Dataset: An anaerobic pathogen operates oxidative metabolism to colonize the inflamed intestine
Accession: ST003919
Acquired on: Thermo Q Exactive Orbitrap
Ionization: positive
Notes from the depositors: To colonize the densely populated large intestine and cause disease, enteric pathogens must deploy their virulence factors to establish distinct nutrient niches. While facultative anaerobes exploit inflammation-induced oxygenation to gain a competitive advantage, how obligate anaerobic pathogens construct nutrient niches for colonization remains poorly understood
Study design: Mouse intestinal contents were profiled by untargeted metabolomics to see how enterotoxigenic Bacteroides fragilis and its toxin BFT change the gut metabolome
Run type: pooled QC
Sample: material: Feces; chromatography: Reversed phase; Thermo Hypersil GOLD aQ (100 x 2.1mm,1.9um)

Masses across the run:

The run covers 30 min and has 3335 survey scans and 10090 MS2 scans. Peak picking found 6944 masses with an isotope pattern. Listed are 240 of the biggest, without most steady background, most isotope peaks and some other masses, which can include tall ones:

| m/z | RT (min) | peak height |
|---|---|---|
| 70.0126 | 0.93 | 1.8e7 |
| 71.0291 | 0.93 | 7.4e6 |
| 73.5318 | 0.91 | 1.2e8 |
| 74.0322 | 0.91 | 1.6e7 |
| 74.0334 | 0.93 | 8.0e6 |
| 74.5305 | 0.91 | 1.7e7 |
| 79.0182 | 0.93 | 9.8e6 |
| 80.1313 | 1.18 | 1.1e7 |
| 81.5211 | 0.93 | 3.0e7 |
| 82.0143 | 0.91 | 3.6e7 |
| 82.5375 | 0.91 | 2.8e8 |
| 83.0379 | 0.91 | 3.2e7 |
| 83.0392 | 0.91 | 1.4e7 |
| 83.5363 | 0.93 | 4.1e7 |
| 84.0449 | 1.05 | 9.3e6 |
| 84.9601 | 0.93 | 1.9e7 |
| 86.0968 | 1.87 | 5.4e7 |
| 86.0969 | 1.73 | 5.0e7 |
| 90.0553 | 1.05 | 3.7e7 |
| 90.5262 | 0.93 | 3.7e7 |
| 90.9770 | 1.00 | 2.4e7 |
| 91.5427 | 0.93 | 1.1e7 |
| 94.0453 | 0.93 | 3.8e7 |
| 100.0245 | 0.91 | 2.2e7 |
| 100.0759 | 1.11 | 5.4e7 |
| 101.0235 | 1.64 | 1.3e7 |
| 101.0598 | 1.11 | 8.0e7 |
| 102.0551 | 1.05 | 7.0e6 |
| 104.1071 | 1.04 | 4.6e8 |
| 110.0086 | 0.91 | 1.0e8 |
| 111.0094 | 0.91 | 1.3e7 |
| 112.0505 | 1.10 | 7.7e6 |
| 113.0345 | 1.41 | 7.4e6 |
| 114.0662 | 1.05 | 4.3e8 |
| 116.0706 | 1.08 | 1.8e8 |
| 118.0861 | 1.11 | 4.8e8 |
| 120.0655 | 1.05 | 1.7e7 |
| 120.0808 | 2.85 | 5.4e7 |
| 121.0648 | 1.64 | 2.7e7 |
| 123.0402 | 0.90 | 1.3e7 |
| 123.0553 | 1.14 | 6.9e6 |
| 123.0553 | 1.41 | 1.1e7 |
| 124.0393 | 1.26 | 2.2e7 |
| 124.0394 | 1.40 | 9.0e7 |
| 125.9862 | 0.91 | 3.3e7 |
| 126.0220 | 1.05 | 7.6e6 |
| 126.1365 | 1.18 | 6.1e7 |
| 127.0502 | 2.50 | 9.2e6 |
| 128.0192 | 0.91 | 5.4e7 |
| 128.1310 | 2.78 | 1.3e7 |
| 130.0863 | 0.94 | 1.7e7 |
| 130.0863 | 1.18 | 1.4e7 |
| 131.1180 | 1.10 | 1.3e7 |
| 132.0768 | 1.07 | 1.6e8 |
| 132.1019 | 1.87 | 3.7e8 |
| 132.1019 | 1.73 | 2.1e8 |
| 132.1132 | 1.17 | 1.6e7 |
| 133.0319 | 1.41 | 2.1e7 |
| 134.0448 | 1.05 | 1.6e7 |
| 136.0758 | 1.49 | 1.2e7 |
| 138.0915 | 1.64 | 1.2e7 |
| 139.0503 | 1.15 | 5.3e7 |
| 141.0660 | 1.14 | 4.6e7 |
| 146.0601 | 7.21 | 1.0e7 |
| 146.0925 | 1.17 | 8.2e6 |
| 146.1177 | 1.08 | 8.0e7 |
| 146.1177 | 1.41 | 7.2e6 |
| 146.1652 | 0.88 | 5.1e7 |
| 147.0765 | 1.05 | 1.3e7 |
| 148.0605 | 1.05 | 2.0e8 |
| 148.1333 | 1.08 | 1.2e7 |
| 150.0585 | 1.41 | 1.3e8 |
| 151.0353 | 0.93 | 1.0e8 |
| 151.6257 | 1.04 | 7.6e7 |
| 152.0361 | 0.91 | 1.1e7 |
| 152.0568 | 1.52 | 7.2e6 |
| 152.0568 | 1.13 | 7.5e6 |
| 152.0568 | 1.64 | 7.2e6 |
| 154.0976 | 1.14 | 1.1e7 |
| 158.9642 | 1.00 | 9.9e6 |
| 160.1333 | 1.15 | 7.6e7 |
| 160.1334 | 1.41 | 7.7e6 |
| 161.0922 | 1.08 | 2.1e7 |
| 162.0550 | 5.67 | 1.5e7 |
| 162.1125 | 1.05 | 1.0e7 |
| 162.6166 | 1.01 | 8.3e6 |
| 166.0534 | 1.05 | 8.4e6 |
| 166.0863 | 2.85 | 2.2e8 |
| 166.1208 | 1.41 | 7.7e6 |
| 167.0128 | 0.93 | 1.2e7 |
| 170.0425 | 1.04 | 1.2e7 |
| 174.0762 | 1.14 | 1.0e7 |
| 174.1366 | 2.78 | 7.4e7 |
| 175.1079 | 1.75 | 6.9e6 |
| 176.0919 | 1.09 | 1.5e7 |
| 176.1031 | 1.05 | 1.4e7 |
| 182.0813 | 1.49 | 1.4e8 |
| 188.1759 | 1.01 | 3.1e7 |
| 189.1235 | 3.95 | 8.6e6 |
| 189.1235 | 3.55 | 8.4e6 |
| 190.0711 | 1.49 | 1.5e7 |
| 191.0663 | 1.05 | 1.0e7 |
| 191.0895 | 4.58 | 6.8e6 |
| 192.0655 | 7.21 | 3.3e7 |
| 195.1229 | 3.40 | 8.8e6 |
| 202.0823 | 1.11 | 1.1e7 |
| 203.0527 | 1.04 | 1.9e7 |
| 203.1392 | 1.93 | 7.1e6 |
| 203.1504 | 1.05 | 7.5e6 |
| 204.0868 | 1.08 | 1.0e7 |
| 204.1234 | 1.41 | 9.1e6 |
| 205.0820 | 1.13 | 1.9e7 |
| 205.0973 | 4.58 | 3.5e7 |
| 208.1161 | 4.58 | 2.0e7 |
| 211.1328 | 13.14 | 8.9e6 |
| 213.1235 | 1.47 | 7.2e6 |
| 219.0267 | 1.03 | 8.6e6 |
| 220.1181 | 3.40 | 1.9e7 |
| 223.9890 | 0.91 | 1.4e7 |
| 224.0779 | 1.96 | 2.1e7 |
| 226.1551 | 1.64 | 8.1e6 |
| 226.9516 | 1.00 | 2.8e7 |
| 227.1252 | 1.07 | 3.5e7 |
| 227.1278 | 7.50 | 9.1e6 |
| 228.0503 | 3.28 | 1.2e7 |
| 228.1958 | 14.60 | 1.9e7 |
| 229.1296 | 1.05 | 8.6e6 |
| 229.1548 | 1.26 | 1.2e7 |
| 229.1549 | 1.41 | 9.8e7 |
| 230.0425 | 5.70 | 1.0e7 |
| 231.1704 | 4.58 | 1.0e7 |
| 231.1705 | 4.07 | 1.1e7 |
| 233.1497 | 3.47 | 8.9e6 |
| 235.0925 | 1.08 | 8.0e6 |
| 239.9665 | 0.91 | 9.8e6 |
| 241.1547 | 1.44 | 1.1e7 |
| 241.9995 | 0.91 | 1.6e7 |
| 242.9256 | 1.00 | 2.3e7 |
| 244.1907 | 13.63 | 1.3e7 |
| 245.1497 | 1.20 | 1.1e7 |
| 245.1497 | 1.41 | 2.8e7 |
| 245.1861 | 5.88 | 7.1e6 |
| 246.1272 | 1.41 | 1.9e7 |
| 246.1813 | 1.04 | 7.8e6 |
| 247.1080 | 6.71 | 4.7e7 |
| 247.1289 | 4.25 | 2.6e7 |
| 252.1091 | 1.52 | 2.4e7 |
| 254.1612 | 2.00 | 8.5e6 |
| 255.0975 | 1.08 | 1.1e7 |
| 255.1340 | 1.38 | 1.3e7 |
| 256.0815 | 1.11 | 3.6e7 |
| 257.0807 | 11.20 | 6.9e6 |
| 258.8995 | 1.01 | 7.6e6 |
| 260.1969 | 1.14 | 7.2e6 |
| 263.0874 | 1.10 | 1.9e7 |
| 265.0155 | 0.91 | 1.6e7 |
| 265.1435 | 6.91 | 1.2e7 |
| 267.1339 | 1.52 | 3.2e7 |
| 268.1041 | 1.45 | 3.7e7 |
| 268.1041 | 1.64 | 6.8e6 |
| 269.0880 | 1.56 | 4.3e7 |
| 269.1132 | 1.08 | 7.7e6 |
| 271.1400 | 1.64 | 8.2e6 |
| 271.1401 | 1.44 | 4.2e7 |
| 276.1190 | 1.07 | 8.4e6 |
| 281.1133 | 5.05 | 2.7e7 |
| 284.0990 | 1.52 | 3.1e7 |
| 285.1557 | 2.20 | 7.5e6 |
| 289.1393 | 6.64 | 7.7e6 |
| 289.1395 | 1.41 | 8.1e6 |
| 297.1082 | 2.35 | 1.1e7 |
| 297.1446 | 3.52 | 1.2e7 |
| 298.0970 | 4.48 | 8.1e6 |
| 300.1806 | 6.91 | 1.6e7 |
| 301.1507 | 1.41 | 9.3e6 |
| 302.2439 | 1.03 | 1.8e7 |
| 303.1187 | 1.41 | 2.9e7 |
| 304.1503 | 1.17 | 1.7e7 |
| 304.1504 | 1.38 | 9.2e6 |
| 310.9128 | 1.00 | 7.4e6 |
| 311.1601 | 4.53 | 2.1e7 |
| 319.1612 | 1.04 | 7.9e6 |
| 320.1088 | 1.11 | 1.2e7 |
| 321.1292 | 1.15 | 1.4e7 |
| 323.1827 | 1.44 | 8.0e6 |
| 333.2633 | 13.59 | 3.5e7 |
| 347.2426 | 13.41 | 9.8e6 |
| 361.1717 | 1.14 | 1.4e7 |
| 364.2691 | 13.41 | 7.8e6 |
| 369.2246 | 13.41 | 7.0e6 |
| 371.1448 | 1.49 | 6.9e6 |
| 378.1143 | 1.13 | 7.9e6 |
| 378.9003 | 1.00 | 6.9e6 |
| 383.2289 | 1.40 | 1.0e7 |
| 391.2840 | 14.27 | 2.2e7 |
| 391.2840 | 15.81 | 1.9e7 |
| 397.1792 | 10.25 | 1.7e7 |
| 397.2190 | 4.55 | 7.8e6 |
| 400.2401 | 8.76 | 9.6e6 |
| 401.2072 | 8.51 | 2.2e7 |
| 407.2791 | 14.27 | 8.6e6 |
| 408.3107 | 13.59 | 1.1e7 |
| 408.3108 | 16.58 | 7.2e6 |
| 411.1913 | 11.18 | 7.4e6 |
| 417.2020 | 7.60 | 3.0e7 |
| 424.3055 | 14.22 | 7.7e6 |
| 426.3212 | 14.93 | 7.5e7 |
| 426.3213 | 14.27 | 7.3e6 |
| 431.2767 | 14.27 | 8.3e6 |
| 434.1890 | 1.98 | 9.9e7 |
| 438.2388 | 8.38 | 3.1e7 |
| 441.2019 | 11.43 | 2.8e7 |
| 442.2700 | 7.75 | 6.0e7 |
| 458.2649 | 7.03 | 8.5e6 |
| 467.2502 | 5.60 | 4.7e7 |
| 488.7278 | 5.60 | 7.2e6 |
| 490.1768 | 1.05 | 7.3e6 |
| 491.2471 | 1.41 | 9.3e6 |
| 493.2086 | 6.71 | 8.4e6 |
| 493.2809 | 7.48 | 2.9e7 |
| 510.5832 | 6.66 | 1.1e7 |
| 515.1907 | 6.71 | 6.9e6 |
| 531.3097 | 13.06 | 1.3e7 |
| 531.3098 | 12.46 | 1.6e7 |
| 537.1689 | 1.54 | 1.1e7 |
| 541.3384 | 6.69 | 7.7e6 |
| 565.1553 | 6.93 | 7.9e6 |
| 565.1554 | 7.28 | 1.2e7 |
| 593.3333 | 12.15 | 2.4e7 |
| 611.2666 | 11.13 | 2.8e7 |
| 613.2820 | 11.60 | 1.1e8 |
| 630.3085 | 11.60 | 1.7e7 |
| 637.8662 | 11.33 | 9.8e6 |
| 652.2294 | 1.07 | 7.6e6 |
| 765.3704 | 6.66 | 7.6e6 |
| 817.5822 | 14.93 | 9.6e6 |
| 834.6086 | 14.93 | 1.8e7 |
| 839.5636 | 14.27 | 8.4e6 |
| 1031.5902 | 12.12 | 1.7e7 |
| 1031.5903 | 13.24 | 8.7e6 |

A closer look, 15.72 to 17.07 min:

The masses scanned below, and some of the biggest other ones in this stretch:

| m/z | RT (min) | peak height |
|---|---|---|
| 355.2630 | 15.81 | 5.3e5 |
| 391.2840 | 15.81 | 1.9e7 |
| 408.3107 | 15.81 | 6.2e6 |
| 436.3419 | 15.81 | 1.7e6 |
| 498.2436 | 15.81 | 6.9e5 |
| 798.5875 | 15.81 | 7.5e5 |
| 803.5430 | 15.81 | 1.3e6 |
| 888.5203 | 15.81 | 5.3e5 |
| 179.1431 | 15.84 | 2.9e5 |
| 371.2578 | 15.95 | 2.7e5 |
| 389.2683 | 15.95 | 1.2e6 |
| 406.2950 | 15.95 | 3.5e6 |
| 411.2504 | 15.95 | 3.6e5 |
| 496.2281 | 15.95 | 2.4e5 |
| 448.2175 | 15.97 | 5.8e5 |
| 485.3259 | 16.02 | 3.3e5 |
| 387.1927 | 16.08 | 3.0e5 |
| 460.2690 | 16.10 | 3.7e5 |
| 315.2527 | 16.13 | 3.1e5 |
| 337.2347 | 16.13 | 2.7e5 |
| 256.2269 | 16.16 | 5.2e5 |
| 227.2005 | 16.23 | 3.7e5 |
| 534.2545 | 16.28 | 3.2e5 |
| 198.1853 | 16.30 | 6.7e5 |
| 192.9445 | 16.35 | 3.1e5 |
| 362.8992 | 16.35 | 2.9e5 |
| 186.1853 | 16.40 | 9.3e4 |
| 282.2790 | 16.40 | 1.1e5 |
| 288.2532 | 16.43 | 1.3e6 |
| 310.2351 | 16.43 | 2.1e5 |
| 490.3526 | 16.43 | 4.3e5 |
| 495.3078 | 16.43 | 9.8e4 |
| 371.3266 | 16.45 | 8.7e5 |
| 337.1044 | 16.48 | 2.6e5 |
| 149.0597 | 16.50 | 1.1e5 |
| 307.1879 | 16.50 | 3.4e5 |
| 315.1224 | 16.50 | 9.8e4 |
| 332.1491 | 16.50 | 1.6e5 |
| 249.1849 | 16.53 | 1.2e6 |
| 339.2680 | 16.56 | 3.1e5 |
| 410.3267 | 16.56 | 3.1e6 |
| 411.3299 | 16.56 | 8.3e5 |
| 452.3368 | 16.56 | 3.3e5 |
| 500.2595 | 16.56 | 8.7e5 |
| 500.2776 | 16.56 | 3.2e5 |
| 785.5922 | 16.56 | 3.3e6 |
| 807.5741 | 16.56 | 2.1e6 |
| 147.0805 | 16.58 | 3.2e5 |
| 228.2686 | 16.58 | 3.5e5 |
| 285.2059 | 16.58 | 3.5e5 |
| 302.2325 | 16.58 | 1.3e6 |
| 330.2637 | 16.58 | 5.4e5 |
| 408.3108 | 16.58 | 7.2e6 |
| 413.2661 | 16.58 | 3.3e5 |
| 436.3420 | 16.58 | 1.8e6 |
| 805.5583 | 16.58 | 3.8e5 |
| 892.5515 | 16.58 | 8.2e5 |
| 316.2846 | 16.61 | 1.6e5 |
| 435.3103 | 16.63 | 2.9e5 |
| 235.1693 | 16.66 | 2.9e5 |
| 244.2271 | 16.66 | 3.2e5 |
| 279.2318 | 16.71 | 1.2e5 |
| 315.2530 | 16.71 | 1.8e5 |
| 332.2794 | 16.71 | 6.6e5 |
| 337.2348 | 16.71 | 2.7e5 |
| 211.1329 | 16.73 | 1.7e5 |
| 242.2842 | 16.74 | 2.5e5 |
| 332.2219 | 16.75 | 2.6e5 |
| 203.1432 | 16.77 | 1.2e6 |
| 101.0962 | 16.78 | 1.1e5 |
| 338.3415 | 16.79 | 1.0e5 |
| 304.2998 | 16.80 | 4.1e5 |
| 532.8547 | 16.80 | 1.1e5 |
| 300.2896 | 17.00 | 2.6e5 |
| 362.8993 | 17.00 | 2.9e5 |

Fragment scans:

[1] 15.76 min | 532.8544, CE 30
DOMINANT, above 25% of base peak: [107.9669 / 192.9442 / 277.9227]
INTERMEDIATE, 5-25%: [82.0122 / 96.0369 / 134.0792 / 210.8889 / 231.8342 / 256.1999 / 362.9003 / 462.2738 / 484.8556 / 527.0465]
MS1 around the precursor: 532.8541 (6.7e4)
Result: Likely inorganic or metal-containing ion.

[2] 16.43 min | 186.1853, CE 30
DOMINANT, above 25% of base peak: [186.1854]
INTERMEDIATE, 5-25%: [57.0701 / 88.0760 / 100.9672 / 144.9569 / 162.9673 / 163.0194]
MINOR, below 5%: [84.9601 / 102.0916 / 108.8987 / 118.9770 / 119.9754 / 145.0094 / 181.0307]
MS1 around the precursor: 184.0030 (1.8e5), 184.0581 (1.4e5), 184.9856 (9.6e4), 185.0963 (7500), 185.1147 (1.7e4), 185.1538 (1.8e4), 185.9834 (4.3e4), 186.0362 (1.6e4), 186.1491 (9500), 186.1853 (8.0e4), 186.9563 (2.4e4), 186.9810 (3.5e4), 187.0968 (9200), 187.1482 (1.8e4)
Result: Best ion formula, uncertain: C11H24NO+. A better scan would help confirm this.

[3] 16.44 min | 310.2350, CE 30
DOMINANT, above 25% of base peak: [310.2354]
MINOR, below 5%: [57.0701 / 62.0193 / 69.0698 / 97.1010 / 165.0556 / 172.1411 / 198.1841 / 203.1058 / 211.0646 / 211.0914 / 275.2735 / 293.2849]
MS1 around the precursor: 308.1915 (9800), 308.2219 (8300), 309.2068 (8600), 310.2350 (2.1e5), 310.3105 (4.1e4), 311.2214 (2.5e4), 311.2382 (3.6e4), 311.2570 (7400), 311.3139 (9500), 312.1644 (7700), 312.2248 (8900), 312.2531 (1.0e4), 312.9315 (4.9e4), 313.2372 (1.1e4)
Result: Ion formula C16H33NNaO3+; adduct and structure open. This ion alone may not settle the call.

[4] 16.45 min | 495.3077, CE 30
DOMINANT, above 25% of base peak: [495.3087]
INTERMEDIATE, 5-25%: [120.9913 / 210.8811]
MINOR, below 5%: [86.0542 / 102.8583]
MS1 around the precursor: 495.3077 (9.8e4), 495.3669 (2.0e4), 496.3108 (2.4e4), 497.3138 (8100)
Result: Ion formula C29H44NaO5+; adduct and structure open. This ion alone may not settle the call.

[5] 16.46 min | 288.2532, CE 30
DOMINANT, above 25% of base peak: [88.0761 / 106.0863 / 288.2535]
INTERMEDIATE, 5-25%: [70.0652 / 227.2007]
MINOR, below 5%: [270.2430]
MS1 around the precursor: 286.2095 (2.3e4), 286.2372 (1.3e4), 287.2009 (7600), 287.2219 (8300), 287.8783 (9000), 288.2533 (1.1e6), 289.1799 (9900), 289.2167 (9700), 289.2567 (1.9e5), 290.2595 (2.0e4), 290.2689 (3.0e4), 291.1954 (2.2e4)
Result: [M+H]+ of Lauryl diethanolamide (C16H33NO3); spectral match. CCCCCCCCCCCC(=O)N(CCO)CCO Chain isomers are possible.
Peak formulas, by exact mass:
  288.2535: C16H34NO3+ precursor
  270.2430: C16H32NO2+
  227.2007: C14H27O2+
  106.0863: C4H12NO2+
  88.0761: C4H10NO+
  70.0652: C4H8N+

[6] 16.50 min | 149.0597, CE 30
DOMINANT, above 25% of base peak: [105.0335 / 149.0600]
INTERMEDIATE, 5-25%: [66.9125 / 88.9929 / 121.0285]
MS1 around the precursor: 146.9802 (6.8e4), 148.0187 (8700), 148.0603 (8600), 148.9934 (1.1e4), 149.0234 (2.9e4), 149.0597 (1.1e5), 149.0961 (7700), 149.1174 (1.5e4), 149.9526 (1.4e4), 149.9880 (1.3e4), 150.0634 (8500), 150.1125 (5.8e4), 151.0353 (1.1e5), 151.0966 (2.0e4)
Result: Ion C9H9O2+, likely [M+H]+ of C9H8O2; structure open.
Peak formulas, by exact mass:
  149.0600: C9H9O2+ precursor
  121.0285: C7H5O2+
  105.0335: C7H5O+
Ranked candidates for C9H8O2 [M+H]+:
  Vinyl benzoate, C=COC(=O)c1ccccc1: 0.37
  3,4-dihydro-2H-benzo[b][1,4]dioxepine, C1=C=CC2=C(C=1)OCCCO2: 0.10
  not listed: 0.53

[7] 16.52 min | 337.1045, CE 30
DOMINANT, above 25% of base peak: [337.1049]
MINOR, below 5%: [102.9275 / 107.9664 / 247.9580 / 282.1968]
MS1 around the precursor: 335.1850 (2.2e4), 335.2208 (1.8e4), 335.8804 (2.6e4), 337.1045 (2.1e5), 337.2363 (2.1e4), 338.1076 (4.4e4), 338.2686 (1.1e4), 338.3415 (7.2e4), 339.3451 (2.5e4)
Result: Ion formula C18H18NaO5+; adduct and structure open. This ion alone may not settle the call.

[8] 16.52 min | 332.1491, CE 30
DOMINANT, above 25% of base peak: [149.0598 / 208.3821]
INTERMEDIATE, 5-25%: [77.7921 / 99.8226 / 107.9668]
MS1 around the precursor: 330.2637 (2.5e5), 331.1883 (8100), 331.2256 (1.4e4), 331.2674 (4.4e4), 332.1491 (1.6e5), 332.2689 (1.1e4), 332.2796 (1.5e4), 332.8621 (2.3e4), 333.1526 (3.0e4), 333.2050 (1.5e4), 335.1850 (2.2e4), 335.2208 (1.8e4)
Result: Appears at about the same time as scan 7, and together they fit one molecule, C18H18O5, as [M+Na]+ there and [M+NH4]+ here. [M+NH4]+ of C18H18O5; best candidate, uncertain: Diethylene glycol dibenzoate, O=C(OCCOCCOC(=O)c1ccccc1)c1ccccc1. This ion alone may not settle the call.
Peak formulas, by exact mass:
  149.0598: C9H9O2+

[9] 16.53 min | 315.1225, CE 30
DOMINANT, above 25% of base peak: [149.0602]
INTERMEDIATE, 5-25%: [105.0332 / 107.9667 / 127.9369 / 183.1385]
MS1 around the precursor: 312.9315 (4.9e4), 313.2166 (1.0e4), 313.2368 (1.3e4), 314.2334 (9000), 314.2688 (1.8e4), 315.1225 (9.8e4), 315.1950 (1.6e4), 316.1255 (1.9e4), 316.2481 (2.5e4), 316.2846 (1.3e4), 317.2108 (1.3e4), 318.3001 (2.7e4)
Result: Comes out with scan 8, and the two masses fit one molecule, C18H18O5, as [M+NH4]+ there and [M+H]+ here. Likely Diethylene glycol dibenzoate, O=C(OCCOCCOC(=O)c1ccccc1)c1ccccc1 (C18H18O5, [M+H]+). Class: Benzene and substituted derivatives.
Peak formulas, by exact mass:
  149.0602: C9H9O2+ (*CCOC(=O)c1ccccc1)
  105.0332: C7H5O+ benzoyl
Ranked candidates for C18H18O5 [M+H]+:
  Diethylene glycol dibenzoate, O=C(OCCOCCOC(=O)c1ccccc1)c1ccccc1: 0.89
  not listed: 0.11

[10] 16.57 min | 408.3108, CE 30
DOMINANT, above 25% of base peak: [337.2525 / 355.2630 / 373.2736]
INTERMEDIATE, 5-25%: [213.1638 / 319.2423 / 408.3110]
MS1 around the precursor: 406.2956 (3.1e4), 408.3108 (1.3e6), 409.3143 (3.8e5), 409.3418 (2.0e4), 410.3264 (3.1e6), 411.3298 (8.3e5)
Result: Ion C24H42NO4+, likely [M+NH4]+ of C24H38O4; structure open. Class: Steroids and steroid derivatives.
Peak formulas, by exact mass:
  408.3110: C24H42NO4+ precursor
  373.2736: C24H37O3+
  355.2630: C24H35O2+
  337.2525: C24H33O+
  319.2423: C24H31+
  213.1638: C16H21+
Ranked candidates for C24H38O4 [M+NH4]+:
  12alpha-hydroxy-3-oxo-5beta-cholan-24-oate, CC(CCC(=O)O)C1CCC2C3CCC4CC(=O)CCC4(C)C3CC(O)C12C: 0.28
  7alpha-hydroxy-3-oxo-5beta-cholan-24-oate, CC(CCC(=O)O)C1CCC2C3C(O)CC4CC(=O)CCC4(C)C3CCC12C: 0.21
  CC(CCC(=O)O)C1CCC2C3CC(=O)C4CC(O)CCC4(C)C3CCC12C: 0.03
  not listed: 0.48

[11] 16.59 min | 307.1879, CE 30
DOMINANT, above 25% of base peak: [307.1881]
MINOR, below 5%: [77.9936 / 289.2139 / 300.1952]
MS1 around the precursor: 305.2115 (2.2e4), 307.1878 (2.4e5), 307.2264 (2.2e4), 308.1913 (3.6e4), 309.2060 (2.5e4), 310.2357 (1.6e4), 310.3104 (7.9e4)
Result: Best ion formula, uncertain: C16H28NaO4+. A better scan would help confirm this.

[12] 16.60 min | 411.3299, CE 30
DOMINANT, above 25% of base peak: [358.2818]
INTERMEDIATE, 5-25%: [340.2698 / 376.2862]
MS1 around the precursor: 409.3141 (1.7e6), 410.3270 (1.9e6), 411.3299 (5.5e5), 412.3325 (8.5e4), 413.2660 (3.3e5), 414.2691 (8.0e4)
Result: Ion formula C24H44NO4+; adduct and structure open. The selected precursor is its M+1 isotope peak.

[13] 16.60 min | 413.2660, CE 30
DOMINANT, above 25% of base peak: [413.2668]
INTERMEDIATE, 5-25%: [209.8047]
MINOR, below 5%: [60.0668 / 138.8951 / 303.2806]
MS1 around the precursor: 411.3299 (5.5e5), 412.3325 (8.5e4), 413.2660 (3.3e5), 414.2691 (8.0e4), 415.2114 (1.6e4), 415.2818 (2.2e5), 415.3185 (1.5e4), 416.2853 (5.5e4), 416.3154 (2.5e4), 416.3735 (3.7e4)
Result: Appears at about the same time as scan 10, and the two masses fit one molecule, C24H38O4, as [M+NH4]+ there and [M+Na]+ here. The ion is then C24H38NaO4+.

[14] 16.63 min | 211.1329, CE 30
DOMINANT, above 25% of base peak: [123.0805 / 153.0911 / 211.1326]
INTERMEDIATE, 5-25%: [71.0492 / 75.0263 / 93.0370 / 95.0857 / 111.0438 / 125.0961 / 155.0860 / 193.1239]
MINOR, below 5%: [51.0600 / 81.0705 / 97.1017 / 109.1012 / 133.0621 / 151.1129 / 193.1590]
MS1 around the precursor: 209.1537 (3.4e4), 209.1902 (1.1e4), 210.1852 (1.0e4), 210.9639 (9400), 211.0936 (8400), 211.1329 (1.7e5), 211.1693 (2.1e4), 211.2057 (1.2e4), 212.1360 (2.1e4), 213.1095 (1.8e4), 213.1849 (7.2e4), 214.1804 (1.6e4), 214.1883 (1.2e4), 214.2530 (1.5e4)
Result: Ion C12H19O3+, likely [M+H]+ of C12H18O3; structure open.
Peak formulas, by exact mass:
  211.1326: C12H19O3+ precursor
  153.0911: C9H13O2+
  125.0961: C8H13O+
  123.0805: C8H11O+
  111.0438: C6H7O2+
  109.1012: C8H13+
  97.1017: C7H13+
  95.0857: C7H11+
  81.0705: C6H9+
  71.0492: C4H7O+

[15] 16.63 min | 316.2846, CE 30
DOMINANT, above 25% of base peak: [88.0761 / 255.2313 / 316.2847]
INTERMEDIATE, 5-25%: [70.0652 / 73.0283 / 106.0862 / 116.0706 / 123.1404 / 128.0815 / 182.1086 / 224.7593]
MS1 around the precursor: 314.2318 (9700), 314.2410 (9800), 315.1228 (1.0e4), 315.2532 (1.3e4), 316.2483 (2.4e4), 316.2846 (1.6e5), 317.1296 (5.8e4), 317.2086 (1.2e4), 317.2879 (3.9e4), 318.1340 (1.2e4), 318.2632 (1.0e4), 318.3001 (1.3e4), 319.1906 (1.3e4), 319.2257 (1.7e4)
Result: Ion C18H38NO3+, likely [M+H]+ of C18H37NO3; structure open.
Peak formulas, by exact mass:
  316.2847: C18H38NO3+ precursor
  255.2313: C16H31O2+
  116.0706: C5H10NO2+
  106.0862: C4H12NO2+
  88.0761: C4H10NO+
  73.0283: C3H5O2+
  70.0652: C4H8N+

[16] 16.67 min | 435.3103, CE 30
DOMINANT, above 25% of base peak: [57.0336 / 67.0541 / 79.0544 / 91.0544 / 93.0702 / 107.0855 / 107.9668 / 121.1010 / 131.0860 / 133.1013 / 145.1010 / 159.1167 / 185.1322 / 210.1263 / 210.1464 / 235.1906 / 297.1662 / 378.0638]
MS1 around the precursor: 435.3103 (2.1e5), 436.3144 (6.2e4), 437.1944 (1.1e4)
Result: Best ion formula, uncertain: C26H43O5+.
Peak formulas, by exact mass:
  235.1906: C12H27O4+
  185.1322: C14H17+
  159.1167: C12H15+
  145.1010: C11H13+
  133.1013: C10H13+
  131.0860: C10H11+
  121.1010: C9H13+
  107.0855: C8H11+
  93.0702: C7H9+
  91.0544: C7H7+
  79.0544: C6H7+
  67.0541: C5H7+
  57.0336: C3H5O+
Ranked candidates for C26H42O5 [M+H]+:
  C=CCCC=CC=CCCCCCCCCC1CCC(C2CCC(CC(=O)O)OO2)O1: 0.44
  not listed: 0.56

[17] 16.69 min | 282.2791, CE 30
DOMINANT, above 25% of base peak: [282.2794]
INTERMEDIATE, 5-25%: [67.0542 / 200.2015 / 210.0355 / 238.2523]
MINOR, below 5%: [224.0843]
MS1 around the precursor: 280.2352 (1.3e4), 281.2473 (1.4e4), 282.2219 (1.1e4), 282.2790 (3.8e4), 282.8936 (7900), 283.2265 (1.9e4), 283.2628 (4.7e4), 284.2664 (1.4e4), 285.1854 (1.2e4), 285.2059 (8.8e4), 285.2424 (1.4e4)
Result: Ion formula C18H36NO+; adduct and structure open.
Peak formulas, by exact mass:
  282.2794: C18H36NO+ precursor
  238.2523: C16H32N+
  200.2015: C12H26NO+
  67.0542: C5H7+

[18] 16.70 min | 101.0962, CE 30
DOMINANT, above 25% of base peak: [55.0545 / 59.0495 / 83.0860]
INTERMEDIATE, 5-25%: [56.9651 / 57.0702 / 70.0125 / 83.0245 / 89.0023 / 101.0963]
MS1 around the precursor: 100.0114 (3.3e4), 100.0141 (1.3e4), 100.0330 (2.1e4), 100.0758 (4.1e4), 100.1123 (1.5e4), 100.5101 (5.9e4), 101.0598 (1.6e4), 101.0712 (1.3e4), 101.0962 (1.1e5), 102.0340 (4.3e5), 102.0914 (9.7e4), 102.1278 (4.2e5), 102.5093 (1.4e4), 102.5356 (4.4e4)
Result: Ion C6H13O+, likely [M+H]+ of C6H12O; structure open.
Peak formulas, by exact mass:
  101.0963: C6H13O+ precursor
  83.0860: C6H11+
  59.0495: C3H7O+
  57.0702: C4H9+
  55.0545: C4H7+
Ranked candidates for C6H12O [M+H]+:
  Methyl isobutyl ketone, CC(=O)CC(C)C: 0.34
  3-Hexen-1-ol, CCC=CCCO: 0.03
  Ethyl isopropyl ketone, CCC(=O)C(C)C: 0.03
  not listed: 0.60

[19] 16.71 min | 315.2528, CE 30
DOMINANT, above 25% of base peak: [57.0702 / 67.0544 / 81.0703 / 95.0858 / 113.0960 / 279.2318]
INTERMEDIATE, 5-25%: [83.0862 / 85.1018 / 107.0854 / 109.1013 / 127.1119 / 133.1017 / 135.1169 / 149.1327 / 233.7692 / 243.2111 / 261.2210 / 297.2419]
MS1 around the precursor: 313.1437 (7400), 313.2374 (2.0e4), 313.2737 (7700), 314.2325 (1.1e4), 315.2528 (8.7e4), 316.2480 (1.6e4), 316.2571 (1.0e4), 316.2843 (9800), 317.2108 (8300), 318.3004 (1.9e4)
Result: Tentatively the lipid FA 18:1;O2 (C18H34O4, [M+H]+).
Peak formulas, by exact mass:
  297.2419: C18H33O3+
  279.2318: C18H31O2+
  261.2210: C18H29O+
  243.2111: C18H27+
  149.1327: C11H17+
  135.1169: C10H15+
  133.1017: C10H13+
  127.1119: C8H15O+
  113.0960: C7H13O+
  109.1013: C8H13+
  107.0854: C8H11+
  95.0858: C7H11+
  85.1018: C6H13+
  83.0862: C6H11+
  81.0703: C6H9+
  67.0544: C5H7+
  57.0702: C4H9+

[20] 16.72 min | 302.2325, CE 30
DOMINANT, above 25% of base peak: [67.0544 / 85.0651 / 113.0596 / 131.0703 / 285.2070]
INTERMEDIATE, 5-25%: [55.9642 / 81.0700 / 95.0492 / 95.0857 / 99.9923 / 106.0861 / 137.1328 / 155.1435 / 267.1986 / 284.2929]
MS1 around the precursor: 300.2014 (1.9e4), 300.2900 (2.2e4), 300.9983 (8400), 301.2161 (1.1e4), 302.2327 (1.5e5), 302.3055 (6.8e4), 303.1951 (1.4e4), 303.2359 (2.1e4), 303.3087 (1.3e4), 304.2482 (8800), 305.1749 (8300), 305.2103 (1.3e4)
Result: Elutes with scan 11, and the two masses fit one molecule, C16H28O4, as [M+Na]+ there and [M+NH4]+ here. The ion is then C16H32NO4+.
Peak formulas, by exact mass:
  285.2070: C16H29O4+
  155.1435: C10H19O+
  137.1328: C10H17+
  131.0703: C6H11O3+
  113.0596: C6H9O2+
  95.0857: C7H11+
  95.0492: C6H7O+
  85.0651: C5H9O+
  81.0700: C6H9+
  67.0544: C5H7+

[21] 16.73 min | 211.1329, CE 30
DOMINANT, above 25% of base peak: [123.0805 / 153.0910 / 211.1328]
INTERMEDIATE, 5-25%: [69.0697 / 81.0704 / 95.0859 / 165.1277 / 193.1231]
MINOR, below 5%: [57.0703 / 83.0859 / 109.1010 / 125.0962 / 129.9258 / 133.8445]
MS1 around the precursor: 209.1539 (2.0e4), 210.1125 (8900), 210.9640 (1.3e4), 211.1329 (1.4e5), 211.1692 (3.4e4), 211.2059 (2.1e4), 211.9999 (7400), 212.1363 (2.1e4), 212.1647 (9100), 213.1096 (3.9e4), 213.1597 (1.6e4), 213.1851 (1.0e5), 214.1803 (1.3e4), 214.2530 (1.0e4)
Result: Ion formula C12H19O3+; adduct and structure open.
Peak formulas, by exact mass:
  211.1328: C12H19O3+ precursor
  193.1231: C12H17O2+
  165.1277: C11H17O+
  153.0910: C9H13O2+
  125.0962: C8H13O+
  123.0805: C8H11O+
  109.1010: C8H13+
  95.0859: C7H11+
  83.0859: C6H11+
  81.0704: C6H9+
  69.0697: C5H9+
  57.0703: C4H9+

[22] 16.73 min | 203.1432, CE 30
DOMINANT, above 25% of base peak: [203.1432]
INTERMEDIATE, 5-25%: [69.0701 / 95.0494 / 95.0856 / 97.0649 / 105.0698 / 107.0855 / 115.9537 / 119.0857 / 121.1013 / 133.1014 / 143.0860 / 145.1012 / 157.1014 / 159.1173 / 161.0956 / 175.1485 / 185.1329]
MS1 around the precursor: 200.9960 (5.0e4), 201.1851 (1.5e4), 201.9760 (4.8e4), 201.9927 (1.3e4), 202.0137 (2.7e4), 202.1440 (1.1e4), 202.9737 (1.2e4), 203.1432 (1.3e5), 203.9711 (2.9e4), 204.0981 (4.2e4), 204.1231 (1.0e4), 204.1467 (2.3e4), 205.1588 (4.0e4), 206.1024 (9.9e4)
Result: Ion formula C14H19O+; adduct and structure open.
Peak formulas, by exact mass:
  203.1432: C14H19O+ precursor
  185.1329: C14H17+
  175.1485: C13H19+
  161.0956: C11H13O+
  159.1173: C12H15+
  157.1014: C12H13+
  145.1012: C11H13+
  143.0860: C11H11+
  133.1014: C10H13+
  121.1013: C9H13+
  119.0857: C9H11+
  107.0855: C8H11+
  105.0698: C8H9+
  97.0649: C6H9O+
  95.0856: C7H11+
  95.0494: C6H7O+
  69.0701: C5H9+

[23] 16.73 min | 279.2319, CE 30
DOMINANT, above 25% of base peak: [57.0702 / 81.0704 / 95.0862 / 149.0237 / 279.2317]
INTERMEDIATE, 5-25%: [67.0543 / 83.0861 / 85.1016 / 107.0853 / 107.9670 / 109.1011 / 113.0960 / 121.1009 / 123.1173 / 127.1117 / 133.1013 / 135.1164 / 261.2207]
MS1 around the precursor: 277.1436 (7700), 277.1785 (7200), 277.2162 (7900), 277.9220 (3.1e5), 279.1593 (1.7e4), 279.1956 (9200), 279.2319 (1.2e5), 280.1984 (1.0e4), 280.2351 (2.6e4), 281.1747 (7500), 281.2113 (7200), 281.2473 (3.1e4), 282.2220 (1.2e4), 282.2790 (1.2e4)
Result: Appears at about the same time as scan 19, and the two masses fit one molecule, C18H34O4, as [M+H]+ there and [M+H-2H2O]+ here. The ion is then C18H31O2+.
Peak formulas, by exact mass:
  279.2317: C18H31O2+ precursor
  261.2207: C18H29O+
  135.1164: C10H15+
  133.1013: C10H13+
  127.1117: C8H15O+
  123.1173: C9H15+
  121.1009: C9H13+
  113.0960: C7H13O+
  109.1011: C8H13+
  107.0853: C8H11+
  95.0862: C7H11+
  85.1016: C6H13+
  83.0861: C6H11+
  81.0704: C6H9+
  67.0543: C5H7+
  57.0702: C4H9+

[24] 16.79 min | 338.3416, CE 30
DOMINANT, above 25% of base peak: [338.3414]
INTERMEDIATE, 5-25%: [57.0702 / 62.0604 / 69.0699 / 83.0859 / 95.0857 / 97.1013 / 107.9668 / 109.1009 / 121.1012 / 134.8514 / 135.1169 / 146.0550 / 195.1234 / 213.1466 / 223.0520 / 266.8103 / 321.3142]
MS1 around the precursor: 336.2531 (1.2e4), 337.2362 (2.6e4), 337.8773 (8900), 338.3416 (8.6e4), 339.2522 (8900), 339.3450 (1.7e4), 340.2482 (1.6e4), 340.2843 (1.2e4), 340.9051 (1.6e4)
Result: Lipid FA 22:1 amide (C22H43NO, [M+H]+); chains and positions are not fixed.
Peak formulas, by exact mass:
  338.3414: C22H44NO+ precursor
  135.1169: C10H15+
  121.1012: C9H13+
  109.1009: C8H13+
  97.1013: C7H13+
  95.0857: C7H11+
  83.0859: C6H11+
  69.0699: C5H9+
  62.0604: C2H8NO+
  57.0702: C4H9+

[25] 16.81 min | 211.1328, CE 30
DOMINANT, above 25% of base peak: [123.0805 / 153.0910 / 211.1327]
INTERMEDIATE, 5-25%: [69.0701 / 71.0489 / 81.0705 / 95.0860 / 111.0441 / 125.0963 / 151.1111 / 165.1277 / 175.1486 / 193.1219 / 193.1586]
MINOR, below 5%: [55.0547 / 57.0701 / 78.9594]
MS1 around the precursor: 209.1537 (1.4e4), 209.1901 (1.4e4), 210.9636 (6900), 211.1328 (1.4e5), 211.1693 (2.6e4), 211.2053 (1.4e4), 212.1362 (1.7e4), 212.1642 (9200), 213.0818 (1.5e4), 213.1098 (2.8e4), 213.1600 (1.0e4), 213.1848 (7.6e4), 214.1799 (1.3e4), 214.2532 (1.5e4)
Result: Ion formula C12H19O3+; adduct and structure open.
Peak formulas, by exact mass:
  211.1327: C12H19O3+ precursor
  193.1219: C12H17O2+
  165.1277: C11H17O+
  153.0910: C9H13O2+
  151.1111: C10H15O+
  125.0963: C8H13O+
  123.0805: C8H11O+
  111.0441: C6H7O2+
  95.0860: C7H11+
  81.0705: C6H9+
  71.0489: C4H7O+
  69.0701: C5H9+
  57.0701: C4H9+
  55.0547: C4H7+

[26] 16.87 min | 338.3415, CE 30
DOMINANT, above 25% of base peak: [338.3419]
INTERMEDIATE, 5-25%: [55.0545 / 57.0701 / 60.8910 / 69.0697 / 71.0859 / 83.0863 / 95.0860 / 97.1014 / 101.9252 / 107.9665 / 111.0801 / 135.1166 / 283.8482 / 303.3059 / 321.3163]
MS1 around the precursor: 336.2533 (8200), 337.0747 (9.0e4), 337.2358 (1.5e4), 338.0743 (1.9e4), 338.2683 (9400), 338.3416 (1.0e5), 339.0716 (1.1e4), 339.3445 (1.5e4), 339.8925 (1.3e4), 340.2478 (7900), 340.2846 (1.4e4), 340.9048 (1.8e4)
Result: Ion formula C22H44NO+; adduct and structure open.
Peak formulas, by exact mass:
  338.3419: C22H44NO+ precursor
  321.3163: C22H41O+
  303.3059: C22H39+
  135.1166: C10H15+
  111.0801: C7H11O+
  97.1014: C7H13+
  95.0860: C7H11+
  83.0863: C6H11+
  71.0859: C5H11+
  69.0697: C5H9+
  57.0701: C4H9+
  55.0545: C4H7+

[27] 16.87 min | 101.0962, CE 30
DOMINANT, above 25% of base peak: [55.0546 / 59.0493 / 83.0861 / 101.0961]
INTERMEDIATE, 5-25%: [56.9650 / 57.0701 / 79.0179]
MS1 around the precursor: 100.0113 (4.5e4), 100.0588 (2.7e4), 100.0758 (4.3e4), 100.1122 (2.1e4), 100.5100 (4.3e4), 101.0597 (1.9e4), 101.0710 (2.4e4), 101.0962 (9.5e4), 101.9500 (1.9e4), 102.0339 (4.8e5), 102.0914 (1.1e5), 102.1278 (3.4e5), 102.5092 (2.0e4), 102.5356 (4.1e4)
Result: Ion C6H13O+, likely [M+H]+ of C6H12O; structure open.
Peak formulas, by exact mass:
  101.0961: C6H13O+ precursor
  83.0861: C6H11+
  59.0493: C3H7O+
  57.0701: C4H9+
  55.0546: C4H7+

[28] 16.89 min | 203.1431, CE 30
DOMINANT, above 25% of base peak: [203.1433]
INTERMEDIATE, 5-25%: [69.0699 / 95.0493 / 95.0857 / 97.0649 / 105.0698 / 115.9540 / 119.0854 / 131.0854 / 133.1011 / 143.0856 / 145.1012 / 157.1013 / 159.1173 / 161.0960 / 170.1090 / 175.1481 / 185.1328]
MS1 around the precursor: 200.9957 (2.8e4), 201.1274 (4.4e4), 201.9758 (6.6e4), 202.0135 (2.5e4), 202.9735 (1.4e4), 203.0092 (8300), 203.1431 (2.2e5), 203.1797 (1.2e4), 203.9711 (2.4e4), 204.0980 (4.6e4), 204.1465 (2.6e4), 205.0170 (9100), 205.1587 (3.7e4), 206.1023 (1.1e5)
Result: Ion formula C14H19O+; adduct and structure open.
Peak formulas, by exact mass:
  203.1433: C14H19O+ precursor
  185.1328: C14H17+
  175.1481: C13H19+
  170.1090: C13H14+•
  161.0960: C11H13O+
  159.1173: C12H15+
  157.1013: C12H13+
  145.1012: C11H13+
  143.0856: C11H11+
  133.1011: C10H13+
  131.0854: C10H11+
  119.0854: C9H11+
  105.0698: C8H9+
  97.0649: C6H9O+
  95.0857: C7H11+
  95.0493: C6H7O+
  69.0699: C5H9+

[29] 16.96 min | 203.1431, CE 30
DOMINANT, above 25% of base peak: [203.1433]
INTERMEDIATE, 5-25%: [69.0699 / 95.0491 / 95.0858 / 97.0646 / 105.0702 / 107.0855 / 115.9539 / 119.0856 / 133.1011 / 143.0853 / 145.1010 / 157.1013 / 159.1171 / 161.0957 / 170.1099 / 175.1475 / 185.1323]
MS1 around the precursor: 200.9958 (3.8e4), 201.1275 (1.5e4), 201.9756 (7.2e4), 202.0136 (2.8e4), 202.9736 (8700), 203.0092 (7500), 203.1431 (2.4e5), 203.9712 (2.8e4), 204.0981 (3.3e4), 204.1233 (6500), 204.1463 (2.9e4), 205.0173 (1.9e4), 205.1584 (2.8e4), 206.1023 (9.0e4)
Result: Ion formula C14H19O+; adduct and structure open.
Peak formulas, by exact mass:
  203.1433: C14H19O+ precursor
  185.1323: C14H17+
  175.1475: C13H19+
  170.1099: C13H14+•
  161.0957: C11H13O+
  159.1171: C12H15+
  157.1013: C12H13+
  145.1010: C11H13+
  143.0853: C11H11+
  133.1011: C10H13+
  119.0856: C9H11+
  107.0855: C8H11+
  105.0702: C8H9+
  97.0646: C6H9O+
  95.0858: C7H11+
  95.0491: C6H7O+
  69.0699: C5H9+

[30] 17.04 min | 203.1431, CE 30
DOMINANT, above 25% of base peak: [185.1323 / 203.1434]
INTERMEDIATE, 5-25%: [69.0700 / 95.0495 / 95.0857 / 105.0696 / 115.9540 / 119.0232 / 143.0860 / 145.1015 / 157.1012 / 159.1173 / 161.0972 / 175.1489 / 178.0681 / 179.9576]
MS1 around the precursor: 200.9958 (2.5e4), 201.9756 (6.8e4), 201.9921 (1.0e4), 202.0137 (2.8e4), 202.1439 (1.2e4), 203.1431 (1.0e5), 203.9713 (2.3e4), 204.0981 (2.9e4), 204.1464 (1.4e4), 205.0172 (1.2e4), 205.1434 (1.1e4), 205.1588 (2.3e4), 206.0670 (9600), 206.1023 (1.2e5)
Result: Ion formula C14H19O+; adduct and structure open.
Peak formulas, by exact mass:
  203.1434: C14H19O+ precursor
  185.1323: C14H17+
  175.1489: C13H19+
  161.0972: C11H13O+
  159.1173: C12H15+
  157.1012: C12H13+
  145.1015: C11H13+
  143.0860: C11H11+
  105.0696: C8H9+
  95.0857: C7H11+
  95.0495: C6H7O+
  69.0700: C5H9+

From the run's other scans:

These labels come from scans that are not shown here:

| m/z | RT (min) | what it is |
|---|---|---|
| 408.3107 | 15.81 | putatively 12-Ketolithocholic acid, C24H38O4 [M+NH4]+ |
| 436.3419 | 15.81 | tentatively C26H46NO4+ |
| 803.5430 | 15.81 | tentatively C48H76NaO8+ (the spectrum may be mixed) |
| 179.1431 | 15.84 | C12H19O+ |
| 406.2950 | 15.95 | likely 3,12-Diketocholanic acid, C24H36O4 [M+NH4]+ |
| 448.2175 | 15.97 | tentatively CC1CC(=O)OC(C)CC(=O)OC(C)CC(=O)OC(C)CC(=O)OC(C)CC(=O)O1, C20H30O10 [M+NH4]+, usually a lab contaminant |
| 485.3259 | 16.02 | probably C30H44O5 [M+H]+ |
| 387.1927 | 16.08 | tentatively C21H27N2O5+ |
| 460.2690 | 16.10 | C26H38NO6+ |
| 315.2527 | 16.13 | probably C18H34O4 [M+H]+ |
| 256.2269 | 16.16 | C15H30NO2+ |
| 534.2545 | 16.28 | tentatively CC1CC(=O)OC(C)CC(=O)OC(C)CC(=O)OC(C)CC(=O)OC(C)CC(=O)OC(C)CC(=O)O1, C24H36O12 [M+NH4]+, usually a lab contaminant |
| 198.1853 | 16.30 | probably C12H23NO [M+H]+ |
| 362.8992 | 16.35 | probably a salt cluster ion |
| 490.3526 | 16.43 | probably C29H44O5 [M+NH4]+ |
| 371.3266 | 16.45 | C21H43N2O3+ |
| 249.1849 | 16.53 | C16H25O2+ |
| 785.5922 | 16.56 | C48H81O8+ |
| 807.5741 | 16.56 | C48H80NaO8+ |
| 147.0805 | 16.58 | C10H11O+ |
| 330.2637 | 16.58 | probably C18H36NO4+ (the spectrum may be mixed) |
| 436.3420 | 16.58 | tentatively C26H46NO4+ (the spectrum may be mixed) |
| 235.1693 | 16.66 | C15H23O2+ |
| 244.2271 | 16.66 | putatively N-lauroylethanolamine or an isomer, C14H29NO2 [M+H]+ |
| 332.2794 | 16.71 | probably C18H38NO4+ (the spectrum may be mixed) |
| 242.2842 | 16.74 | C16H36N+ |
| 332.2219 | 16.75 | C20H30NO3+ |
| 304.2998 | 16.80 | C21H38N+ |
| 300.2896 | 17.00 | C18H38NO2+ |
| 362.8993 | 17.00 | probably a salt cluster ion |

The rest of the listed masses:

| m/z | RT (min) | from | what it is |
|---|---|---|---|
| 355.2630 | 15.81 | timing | probably [M+H-2H2O]+ of the molecule that gives 408.3107 (putatively 12-Ketolithocholic acid) |
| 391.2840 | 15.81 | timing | probably [M+H]+ of the molecule that gives 408.3107 (putatively 12-Ketolithocholic acid) |
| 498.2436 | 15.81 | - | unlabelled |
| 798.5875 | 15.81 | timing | probably [2M+NH4]+ of the molecule that gives 408.3107 (putatively 12-Ketolithocholic acid) |
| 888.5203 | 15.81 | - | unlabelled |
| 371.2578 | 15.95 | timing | probably [M+H-H2O]+ of the molecule that gives 406.2950 (likely 3,12-Diketocholanic acid) |
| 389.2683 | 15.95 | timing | probably [M+H]+ of the molecule that gives 406.2950 (likely 3,12-Diketocholanic acid) |
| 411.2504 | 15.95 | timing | probably [M+Na]+ of the molecule that gives 406.2950 (likely 3,12-Diketocholanic acid) |
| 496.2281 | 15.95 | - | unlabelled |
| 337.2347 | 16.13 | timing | probably [M+Na]+ of the molecule that gives 315.2527 (C18H34O4) |
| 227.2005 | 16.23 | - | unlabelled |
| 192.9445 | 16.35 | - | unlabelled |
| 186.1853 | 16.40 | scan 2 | tentatively C11H24NO+ |
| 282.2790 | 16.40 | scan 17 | C18H36NO+ |
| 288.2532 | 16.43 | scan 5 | putatively Lauryl diethanolamide or an isomer, C16H33NO3 [M+H]+, usually a lab contaminant |
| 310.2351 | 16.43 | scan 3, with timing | probably [M+Na]+ of the molecule that gives 288.2532 (putatively Lauryl diethanolamide or an isomer), usually a lab contaminant |
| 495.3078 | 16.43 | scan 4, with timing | probably [M+Na]+ of the molecule that gives 490.3526 (C29H44O5) |
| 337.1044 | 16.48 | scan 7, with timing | probably [M+Na]+ of the molecule that gives 315.1224 (likely Diethylene glycol dibenzoate), usually a lab contaminant |
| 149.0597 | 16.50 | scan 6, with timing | C9H9O2+, probably an in-source fragment of the molecule that gives 315.1224 (likely Diethylene glycol dibenzoate), usually a lab contaminant |
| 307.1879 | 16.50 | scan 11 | tentatively C16H28NaO4+, which with 285.2059 and 302.2325 fits [M+Na]+ of C16H28O4 |
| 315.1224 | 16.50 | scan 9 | likely Diethylene glycol dibenzoate, C18H18O5 [M+H]+, usually a lab contaminant |
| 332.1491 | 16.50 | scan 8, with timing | probably [M+NH4]+ of the molecule that gives 315.1224 (likely Diethylene glycol dibenzoate), usually a lab contaminant |
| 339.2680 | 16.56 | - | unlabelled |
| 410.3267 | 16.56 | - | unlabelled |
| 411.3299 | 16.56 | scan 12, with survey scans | probably an isotope peak of 410.3267 |
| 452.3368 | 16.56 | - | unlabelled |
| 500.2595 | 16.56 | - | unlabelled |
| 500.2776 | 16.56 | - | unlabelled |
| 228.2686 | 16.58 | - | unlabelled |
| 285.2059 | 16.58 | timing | probably [M+H]+ of the molecule that gives 307.1879 (tentatively C16H28O4) |
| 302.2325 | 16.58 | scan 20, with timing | probably [M+NH4]+ of the molecule that gives 307.1879 (tentatively C16H28O4) |
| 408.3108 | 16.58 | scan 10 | probably C24H38O4 [M+NH4]+ |
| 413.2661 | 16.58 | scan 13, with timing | probably [M+Na]+ of the molecule that gives 408.3108 (C24H38O4) |
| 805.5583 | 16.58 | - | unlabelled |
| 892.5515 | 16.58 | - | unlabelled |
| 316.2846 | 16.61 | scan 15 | probably C18H37NO3 [M+H]+ |
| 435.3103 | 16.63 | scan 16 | tentatively C26H43O5+ |
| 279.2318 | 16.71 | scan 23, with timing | probably [M+H-2H2O]+ of the molecule that gives 315.2530 (tentatively FA 18:1;O2) |
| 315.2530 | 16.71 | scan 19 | tentatively FA 18:1;O2, C18H34O4 [M+H]+ |
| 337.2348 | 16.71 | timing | probably [M+Na]+ of the molecule that gives 315.2530 (tentatively FA 18:1;O2) |
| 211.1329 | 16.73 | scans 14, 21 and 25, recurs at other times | probably C12H18O3 [M+H]+ (perhaps background, or a peak's tail) |
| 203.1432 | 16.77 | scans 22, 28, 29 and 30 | C14H19O+ |
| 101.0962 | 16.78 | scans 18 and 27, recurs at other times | probably C6H12O [M+H]+ (perhaps background, or a peak's tail) |
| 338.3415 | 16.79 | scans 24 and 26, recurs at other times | FA 22:1 amide, C22H43NO [M+H]+, usually a lab contaminant (perhaps background, or a peak's tail) |
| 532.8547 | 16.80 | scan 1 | probably an inorganic or metal-containing ion |

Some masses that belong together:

- At 15.81 min, 4 masses probably come from one molecule, putatively 12-Ketolithocholic acid (C24H38O4): 408.3107 [M+NH4]+, 391.2840 [M+H]+, 355.2630 [M+H-2H2O]+ and 798.5875 [2M+NH4]+.
- At 15.95 min, 4 masses probably come from one molecule, likely 3,12-Diketocholanic acid (C24H36O4): 406.2950 [M+NH4]+, 389.2683 [M+H]+, 411.2504 [M+Na]+ and 371.2578 [M+H-H2O]+.
- At 16.13 min, 2 masses probably come from one molecule, C18H34O4: 315.2527 [M+H]+ and 337.2347 [M+Na]+.
- At 16.43 min, 2 masses probably come from one molecule, putatively Lauryl diethanolamide or an isomer (C16H33NO3), usually a lab contaminant: 288.2532 [M+H]+ and 310.2351 [M+Na]+.
- At 16.43 min, 2 masses probably come from one molecule, C29H44O5: 490.3526 [M+NH4]+ and 495.3078 [M+Na]+.
- At 16.50 min, 4 masses probably come from one molecule, likely Diethylene glycol dibenzoate (C18H18O5), usually a lab contaminant: 315.1224 [M+H]+, 337.1044 [M+Na]+, 332.1491 [M+NH4]+ and 149.0597 fragment.
- At 16.50 min, 3 masses probably come from one molecule, C16H28O4: 307.1879 [M+Na]+, 285.2059 [M+H]+ and 302.2325 [M+NH4]+.
- At 16.58 min, 2 masses probably come from one molecule, C24H38O4: 408.3108 [M+NH4]+ and 413.2661 [M+Na]+.
- At 16.71 min, 3 masses probably come from one molecule, tentatively FA 18:1;O2 (C18H34O4): 315.2530 [M+H]+, 337.2348 [M+Na]+ and 279.2318 [M+H-2H2O]+.